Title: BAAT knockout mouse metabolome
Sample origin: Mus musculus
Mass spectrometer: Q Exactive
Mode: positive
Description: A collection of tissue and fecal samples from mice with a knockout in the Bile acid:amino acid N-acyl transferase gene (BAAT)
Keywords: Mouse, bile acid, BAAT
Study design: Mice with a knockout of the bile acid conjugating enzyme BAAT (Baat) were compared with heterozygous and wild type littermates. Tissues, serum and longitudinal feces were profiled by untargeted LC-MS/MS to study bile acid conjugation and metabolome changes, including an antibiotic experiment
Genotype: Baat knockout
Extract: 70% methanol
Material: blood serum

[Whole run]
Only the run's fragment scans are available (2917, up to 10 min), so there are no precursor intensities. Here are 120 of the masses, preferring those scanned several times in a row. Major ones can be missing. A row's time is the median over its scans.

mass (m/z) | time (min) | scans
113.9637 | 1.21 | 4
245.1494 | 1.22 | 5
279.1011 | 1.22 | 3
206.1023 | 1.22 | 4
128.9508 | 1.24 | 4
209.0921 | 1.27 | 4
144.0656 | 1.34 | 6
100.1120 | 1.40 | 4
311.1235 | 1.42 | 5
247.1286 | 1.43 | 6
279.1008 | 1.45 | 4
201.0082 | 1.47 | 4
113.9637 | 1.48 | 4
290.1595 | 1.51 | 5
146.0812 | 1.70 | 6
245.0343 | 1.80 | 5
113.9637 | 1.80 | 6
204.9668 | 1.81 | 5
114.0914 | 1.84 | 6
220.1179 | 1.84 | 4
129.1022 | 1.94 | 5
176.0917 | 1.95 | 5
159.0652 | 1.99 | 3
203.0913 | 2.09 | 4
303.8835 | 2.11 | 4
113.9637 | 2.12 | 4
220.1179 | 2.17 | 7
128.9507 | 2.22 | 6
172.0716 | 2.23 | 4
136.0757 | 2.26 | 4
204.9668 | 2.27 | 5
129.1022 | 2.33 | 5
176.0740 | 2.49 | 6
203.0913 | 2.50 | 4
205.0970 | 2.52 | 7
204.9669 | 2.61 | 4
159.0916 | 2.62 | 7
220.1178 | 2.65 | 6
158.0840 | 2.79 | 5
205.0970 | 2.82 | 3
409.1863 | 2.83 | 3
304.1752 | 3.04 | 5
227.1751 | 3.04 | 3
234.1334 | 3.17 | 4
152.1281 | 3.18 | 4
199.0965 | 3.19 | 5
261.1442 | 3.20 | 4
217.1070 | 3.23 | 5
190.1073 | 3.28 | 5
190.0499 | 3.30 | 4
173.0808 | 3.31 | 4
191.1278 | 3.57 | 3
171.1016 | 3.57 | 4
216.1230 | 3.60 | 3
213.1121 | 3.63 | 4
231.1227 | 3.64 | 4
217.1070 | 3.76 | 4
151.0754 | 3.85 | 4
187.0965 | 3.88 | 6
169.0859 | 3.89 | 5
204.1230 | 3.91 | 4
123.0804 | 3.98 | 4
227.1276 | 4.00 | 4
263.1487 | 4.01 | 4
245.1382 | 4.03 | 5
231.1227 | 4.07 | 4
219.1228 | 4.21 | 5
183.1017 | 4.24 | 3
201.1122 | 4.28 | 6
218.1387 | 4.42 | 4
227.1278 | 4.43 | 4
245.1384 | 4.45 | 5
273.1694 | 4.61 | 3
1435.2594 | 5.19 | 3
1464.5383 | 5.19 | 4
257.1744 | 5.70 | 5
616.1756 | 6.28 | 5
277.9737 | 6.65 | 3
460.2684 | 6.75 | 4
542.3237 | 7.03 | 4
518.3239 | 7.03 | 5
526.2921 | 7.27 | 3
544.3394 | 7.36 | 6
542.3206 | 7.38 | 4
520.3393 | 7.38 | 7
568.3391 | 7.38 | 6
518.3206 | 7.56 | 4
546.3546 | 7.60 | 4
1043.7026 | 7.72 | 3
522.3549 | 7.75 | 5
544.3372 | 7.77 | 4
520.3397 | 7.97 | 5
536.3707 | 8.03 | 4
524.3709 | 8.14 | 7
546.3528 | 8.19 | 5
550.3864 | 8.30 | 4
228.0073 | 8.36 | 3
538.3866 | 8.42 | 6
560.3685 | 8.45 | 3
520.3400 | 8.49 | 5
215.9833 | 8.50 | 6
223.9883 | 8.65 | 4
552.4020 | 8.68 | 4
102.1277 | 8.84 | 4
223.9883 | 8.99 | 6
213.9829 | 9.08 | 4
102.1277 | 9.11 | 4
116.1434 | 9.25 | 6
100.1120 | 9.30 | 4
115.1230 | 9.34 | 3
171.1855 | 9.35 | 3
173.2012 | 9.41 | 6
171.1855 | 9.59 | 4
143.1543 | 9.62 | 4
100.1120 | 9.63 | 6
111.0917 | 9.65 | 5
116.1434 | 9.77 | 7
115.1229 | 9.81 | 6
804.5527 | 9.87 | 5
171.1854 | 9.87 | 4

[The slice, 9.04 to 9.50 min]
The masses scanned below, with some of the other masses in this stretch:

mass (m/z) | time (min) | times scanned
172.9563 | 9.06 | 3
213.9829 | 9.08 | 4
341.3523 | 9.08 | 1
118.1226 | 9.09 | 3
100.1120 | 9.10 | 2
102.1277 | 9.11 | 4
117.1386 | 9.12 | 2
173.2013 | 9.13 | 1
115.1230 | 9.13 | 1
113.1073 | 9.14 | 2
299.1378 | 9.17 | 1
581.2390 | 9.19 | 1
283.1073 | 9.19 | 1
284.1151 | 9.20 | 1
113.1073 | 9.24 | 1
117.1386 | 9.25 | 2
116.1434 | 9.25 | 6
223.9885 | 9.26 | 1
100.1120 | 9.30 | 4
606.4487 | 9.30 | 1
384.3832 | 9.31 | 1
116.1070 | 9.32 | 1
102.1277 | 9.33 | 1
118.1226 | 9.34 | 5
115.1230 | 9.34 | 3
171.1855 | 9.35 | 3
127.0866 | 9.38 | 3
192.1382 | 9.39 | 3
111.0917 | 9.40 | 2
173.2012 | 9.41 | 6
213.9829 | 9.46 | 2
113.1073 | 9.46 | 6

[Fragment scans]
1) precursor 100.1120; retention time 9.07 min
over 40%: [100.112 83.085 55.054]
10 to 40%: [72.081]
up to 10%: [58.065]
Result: The ion is C6H14N+. Confidence 1.00. Class: Organonitrogen compounds. May be an in-source fragment.
Peaks:
  100.112: C6H14N+ (precursor)
  83.085: C6H11+ loss of NH3
  72.081: C4H10N+ loss of C2H4
  58.065: C3H8N+ loss of C3H6
  55.054: C4H7+ loss of C2H7N

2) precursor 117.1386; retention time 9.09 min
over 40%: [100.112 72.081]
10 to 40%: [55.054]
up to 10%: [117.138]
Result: C6H17N2+; most likely C6H16N2 as [M+H]+. No structure assigned. Confidence 0.99. Class: Organonitrogen compounds.
Peaks:
  117.138: C6H17N2+ (precursor)
  100.112: C6H14N+ loss of NH3
  72.081: C4H10N+ loss of C2H7N
  55.054: C4H7+

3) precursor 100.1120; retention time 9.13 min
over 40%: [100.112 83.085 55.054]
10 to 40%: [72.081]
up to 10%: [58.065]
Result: The ion is C6H14N+. May be an in-source fragment. Confidence 1.00.
Peaks:
  100.112: C6H14N+ (precursor)
  83.085: C6H11+ loss of NH3
  72.081: C4H10N+ loss of C2H4
  58.065: C3H8N+ loss of C3H6
  55.054: C4H7+ loss of C2H7N

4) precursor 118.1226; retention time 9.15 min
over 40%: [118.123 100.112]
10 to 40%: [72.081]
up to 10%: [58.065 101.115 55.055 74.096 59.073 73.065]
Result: C6H16NO+; most likely C6H15NO as [M+H]+. No structure assigned. Confidence 0.99.
Peaks:
  118.123: C6H16NO+ (precursor)
  100.112: C6H14N+ loss of H2O
  74.096: C4H12N+ loss of C2H4O
  73.065: C4H9O+ loss of C2H7N
  72.081: C4H10N+ loss of C2H6O
  58.065: C3H8N+ loss of C3H8O
  55.055: C4H7+
Chance of each structure for C6H15NO [M+H]+:
  N,N-Diethylethanolamine, CCN(CC)CCO 0.38
  3-(ethylamino)butan-2-ol, CCNC(C)C(C)O 0.07
  other 0.55

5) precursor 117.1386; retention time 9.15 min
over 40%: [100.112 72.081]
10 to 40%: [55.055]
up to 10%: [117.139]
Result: C6H17N2+; most likely C6H16N2 as [M+H]+. No structure assigned. Confidence 0.99.
Peaks:
  117.139: C6H17N2+ (precursor)
  100.112: C6H14N+ loss of NH3
  72.081: C4H10N+ loss of C2H7N
  55.055: C4H7+

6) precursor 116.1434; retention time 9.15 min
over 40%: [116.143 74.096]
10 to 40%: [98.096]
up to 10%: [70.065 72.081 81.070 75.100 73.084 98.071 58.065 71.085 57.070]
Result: C7H18N+; most likely C7H17N as [M+H]+. No structure assigned. Confidence 0.97. Class: Organonitrogen compounds.
Peaks:
  116.143: C7H18N+ (precursor)
  74.096: C4H12N+ loss of C3H6
  72.081: C4H10N+ loss of C3H8
  71.085: C5H11+ loss of C2H7N
  58.065: C3H8N+ loss of C4H10
  57.070: C4H9+ loss of C3H9N
Chance of each structure for C7H17N [M+H]+:
  N,N-diethylpropan-2-amine, CCN(CC)C(C)C 0.10
  CCCN(CC)CC 0.06
  other 0.84

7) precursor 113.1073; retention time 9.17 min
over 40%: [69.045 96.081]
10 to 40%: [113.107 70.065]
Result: C6H13N2+; most likely C6H12N2 as [M+H]+. No structure assigned. Confidence 0.93.
Peaks:
  113.107: C6H13N2+ (precursor)
  96.081: C6H10N+ loss of NH3
  70.065: C4H8N+ loss of C2H5N
  69.045: C3H5N2+ loss of C3H8

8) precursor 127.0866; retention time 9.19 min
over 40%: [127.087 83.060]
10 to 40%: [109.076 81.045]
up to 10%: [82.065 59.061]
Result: C6H11N2O+; most likely C6H10N2O as [M+H]+. No structure assigned. Confidence 0.92.
Peaks:
  127.087: C6H11N2O+ (precursor)
  109.076: C6H9N2+ loss of H2O
  83.060: C4H7N2+ loss of C2H4O
  82.065: C5H8N+ loss of CH3NO
  81.045: C4H5N2+ loss of C2H6O
  59.061: C2H7N2+ loss of C4H4O

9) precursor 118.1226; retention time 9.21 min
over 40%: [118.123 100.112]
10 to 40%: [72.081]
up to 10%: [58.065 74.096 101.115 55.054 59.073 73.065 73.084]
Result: C6H16NO+; most likely C6H15NO as [M+H]+. No structure assigned. Confidence 0.99.
Peaks:
  118.123: C6H16NO+ (precursor)
  100.112: C6H14N+ loss of H2O
  74.096: C4H12N+ loss of C2H4O
  73.065: C4H9O+ loss of C2H7N
  72.081: C4H10N+ loss of C2H6O
  58.065: C3H8N+ loss of C3H8O
  55.054: C4H7+
Chance of each structure for C6H15NO [M+H]+:
  N,N-Diethylethanolamine, CCN(CC)CCO 0.38
  3-(ethylamino)butan-2-ol, CCNC(C)C(C)O 0.07
  other 0.55

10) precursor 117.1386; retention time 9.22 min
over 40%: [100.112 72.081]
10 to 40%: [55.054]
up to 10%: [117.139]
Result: C6H17N2+; most likely C6H16N2 as [M+H]+. No structure assigned. Confidence 0.99.
Peaks:
  117.139: C6H17N2+ (precursor)
  100.112: C6H14N+ loss of NH3
  72.081: C4H10N+ loss of C2H7N
  55.054: C4H7+

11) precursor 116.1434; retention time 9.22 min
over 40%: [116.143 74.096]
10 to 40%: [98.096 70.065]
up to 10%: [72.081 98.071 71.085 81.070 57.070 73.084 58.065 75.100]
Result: C7H18N+; most likely C7H17N as [M+H]+. No structure assigned. Confidence 0.97. Class: Organonitrogen compounds.
Peaks:
  116.143: C7H18N+ (precursor)
  74.096: C4H12N+ loss of C3H6
  72.081: C4H10N+ loss of C3H8
  71.085: C5H11+ loss of C2H7N
  58.065: C3H8N+ loss of C4H10
  57.070: C4H9+ loss of C3H9N
Chance of each structure for C7H17N [M+H]+:
  N,N-diethylpropan-2-amine, CCN(CC)C(C)C 0.10
  CCCN(CC)CC 0.06
  other 0.84

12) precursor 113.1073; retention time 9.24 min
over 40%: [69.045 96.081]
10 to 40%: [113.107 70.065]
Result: C6H13N2+; most likely C6H12N2 as [M+H]+. No structure assigned. Confidence 0.93.
Peaks:
  113.107: C6H13N2+ (precursor)
  96.081: C6H10N+ loss of NH3
  70.065: C4H8N+ loss of C2H5N
  69.045: C3H5N2+ loss of C3H8

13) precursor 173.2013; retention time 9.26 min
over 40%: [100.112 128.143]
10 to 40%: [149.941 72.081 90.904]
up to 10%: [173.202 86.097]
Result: C10H25N2+; most likely C10H24N2 as [M+H]+. No structure assigned. Confidence 0.98.
Peaks:
  173.202: C10H25N2+ (precursor)
  128.143: C8H18N+ loss of C2H7N
  100.112: C6H14N+ loss of C4H11N
  86.097: C5H12N+ loss of C5H13N
  72.081: C4H10N+

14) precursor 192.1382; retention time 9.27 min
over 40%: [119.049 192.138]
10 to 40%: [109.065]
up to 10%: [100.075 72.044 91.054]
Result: [M+H]+ of DEET (C12H17NO); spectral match. CCN(CC)C(=O)c1cccc(C)c1.
Peaks:
  192.138: C12H18NO+ (precursor)
  119.049: C8H7O+ (piece *C(=O)c1cccc(C)c1)
  109.065: C7H9O+ loss of C5H9N
  100.075: C5H10NO+ (piece *C(=O)N(CC)CC)
  91.054: C7H7+ (piece *c1cccc(C)c1)
  72.044: C3H6NO+

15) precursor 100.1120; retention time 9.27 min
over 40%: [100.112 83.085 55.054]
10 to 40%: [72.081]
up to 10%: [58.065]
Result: The ion is C6H14N+. Confidence 1.00. Class: Organonitrogen compounds. May be an in-source fragment.
Peaks:
  100.112: C6H14N+ (precursor)
  83.085: C6H11+ loss of NH3
  72.081: C4H10N+ loss of C2H4
  58.065: C3H8N+ loss of C3H6
  55.054: C4H7+ loss of C2H7N

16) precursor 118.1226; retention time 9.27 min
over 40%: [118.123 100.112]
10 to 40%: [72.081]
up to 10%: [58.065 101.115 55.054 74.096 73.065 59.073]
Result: C6H16NO+; most likely C6H15NO as [M+H]+. No structure assigned. Confidence 0.99.
Peaks:
  118.123: C6H16NO+ (precursor)
  100.112: C6H14N+ loss of H2O
  74.096: C4H12N+ loss of C2H4O
  73.065: C4H9O+ loss of C2H7N
  72.081: C4H10N+ loss of C2H6O
  58.065: C3H8N+ loss of C3H8O
  55.054: C4H7+
Chance of each structure for C6H15NO [M+H]+:
  N,N-Diethylethanolamine, CCN(CC)CCO 0.38
  3-(ethylamino)butan-2-ol, CCNC(C)C(C)O 0.07
  other 0.55

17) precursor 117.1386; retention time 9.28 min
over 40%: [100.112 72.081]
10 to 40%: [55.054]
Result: C6H17N2+; most likely C6H16N2 as [M+H]+. No structure assigned. Confidence 0.99.
Peaks:
  100.112: C6H14N+ loss of NH3
  72.081: C4H10N+ loss of C2H7N
  55.054: C4H7+

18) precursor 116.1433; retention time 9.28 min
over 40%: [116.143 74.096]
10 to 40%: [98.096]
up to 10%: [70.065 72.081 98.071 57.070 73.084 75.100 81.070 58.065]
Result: C7H18N+; most likely C7H17N as [M+H]+. No structure assigned. Confidence 0.98.
Peaks:
  116.143: C7H18N+ (precursor)
  74.096: C4H12N+ loss of C3H6
  72.081: C4H10N+ loss of C3H8
  58.065: C3H8N+ loss of C4H10
  57.070: C4H9+ loss of C3H9N
Chance of each structure for C7H17N [M+H]+:
  N,N-diethylpropan-2-amine, CCN(CC)C(C)C 0.10
  CCCN(CC)CC 0.06
  other 0.84

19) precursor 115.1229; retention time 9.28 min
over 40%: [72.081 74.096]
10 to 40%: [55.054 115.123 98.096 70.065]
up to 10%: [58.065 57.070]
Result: The ion is C6H15N2+. Confidence 1.00.
Peaks:
  115.123: C6H15N2+ (precursor)
  98.096: C6H12N+ loss of NH3
  74.096: C4H12N+ loss of C2H3N
  72.081: C4H10N+ loss of C2H5N
  70.065: C4H8N+ loss of C2H7N
  58.065: C3H8N+ loss of C3H7N
  57.070: C4H9+ loss of C2H6N2
  55.054: C4H7+ loss of C2H8N2

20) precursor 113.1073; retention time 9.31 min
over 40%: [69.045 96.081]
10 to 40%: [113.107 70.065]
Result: C6H13N2+; most likely C6H12N2 as [M+H]+. No structure assigned. Confidence 0.93.
Peaks:
  113.107: C6H13N2+ (precursor)
  96.081: C6H10N+ loss of NH3
  70.065: C4H8N+ loss of C2H5N
  69.045: C3H5N2+ loss of C3H8

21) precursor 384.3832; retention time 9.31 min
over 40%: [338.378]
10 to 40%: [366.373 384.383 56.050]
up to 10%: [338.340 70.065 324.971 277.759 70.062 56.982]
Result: C24H50NO2+; most likely C24H49NO2 as [M+H]+. No structure assigned. Confidence 0.98.
Peaks:
  384.383: C24H50NO2+ (precursor)
  366.373: C24H48NO+ loss of H2O
  338.378: C23H48N+ loss of CH2O2
  338.340: C22H44NO+ loss of C2H6O
  70.065: C4H8N+
  56.050: C3H6N+

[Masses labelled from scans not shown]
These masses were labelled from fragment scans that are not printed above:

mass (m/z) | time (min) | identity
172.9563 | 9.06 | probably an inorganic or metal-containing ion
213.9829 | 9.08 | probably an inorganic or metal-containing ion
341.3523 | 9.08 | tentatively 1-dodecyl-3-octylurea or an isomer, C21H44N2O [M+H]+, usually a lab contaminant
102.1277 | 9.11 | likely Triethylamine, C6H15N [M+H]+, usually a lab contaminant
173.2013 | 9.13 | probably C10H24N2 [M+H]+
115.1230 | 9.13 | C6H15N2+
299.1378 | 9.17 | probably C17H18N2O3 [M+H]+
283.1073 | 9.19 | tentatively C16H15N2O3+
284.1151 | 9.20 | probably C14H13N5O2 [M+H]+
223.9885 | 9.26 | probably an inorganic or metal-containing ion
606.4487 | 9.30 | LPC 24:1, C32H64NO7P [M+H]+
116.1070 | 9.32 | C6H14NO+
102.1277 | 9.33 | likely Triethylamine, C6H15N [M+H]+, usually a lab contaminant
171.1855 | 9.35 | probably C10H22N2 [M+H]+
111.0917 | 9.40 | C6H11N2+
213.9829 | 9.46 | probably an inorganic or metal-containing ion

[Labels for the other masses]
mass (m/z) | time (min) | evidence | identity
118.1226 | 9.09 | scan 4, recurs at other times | probably C6H15NO [M+H]+ (perhaps background, or a peak's tail)
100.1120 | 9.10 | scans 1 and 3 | C6H14N+
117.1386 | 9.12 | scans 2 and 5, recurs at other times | probably C6H16N2 [M+H]+ (perhaps background, or a peak's tail)
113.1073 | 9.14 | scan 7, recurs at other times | probably C6H12N2 [M+H]+ (perhaps background, or a peak's tail)
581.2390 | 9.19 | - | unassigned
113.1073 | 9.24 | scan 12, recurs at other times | probably C6H12N2 [M+H]+ (perhaps background, or a peak's tail)
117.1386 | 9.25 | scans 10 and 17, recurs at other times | probably C6H16N2 [M+H]+ (perhaps background, or a peak's tail)
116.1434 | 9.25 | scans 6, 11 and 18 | probably C7H17N [M+H]+
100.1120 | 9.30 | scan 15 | C6H14N+
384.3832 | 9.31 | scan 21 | probably C24H49NO2 [M+H]+
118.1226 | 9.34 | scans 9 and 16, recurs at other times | probably C6H15NO [M+H]+ (perhaps background, or a peak's tail)
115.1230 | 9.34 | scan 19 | C6H15N2+
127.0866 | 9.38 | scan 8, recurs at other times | probably C6H10N2O [M+H]+ (perhaps background, or a peak's tail)
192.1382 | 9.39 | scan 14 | putatively DEET, C12H17NO [M+H]+
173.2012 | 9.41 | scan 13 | probably C10H24N2 [M+H]+
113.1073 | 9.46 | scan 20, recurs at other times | probably C6H12N2 [M+H]+ (perhaps background, or a peak's tail)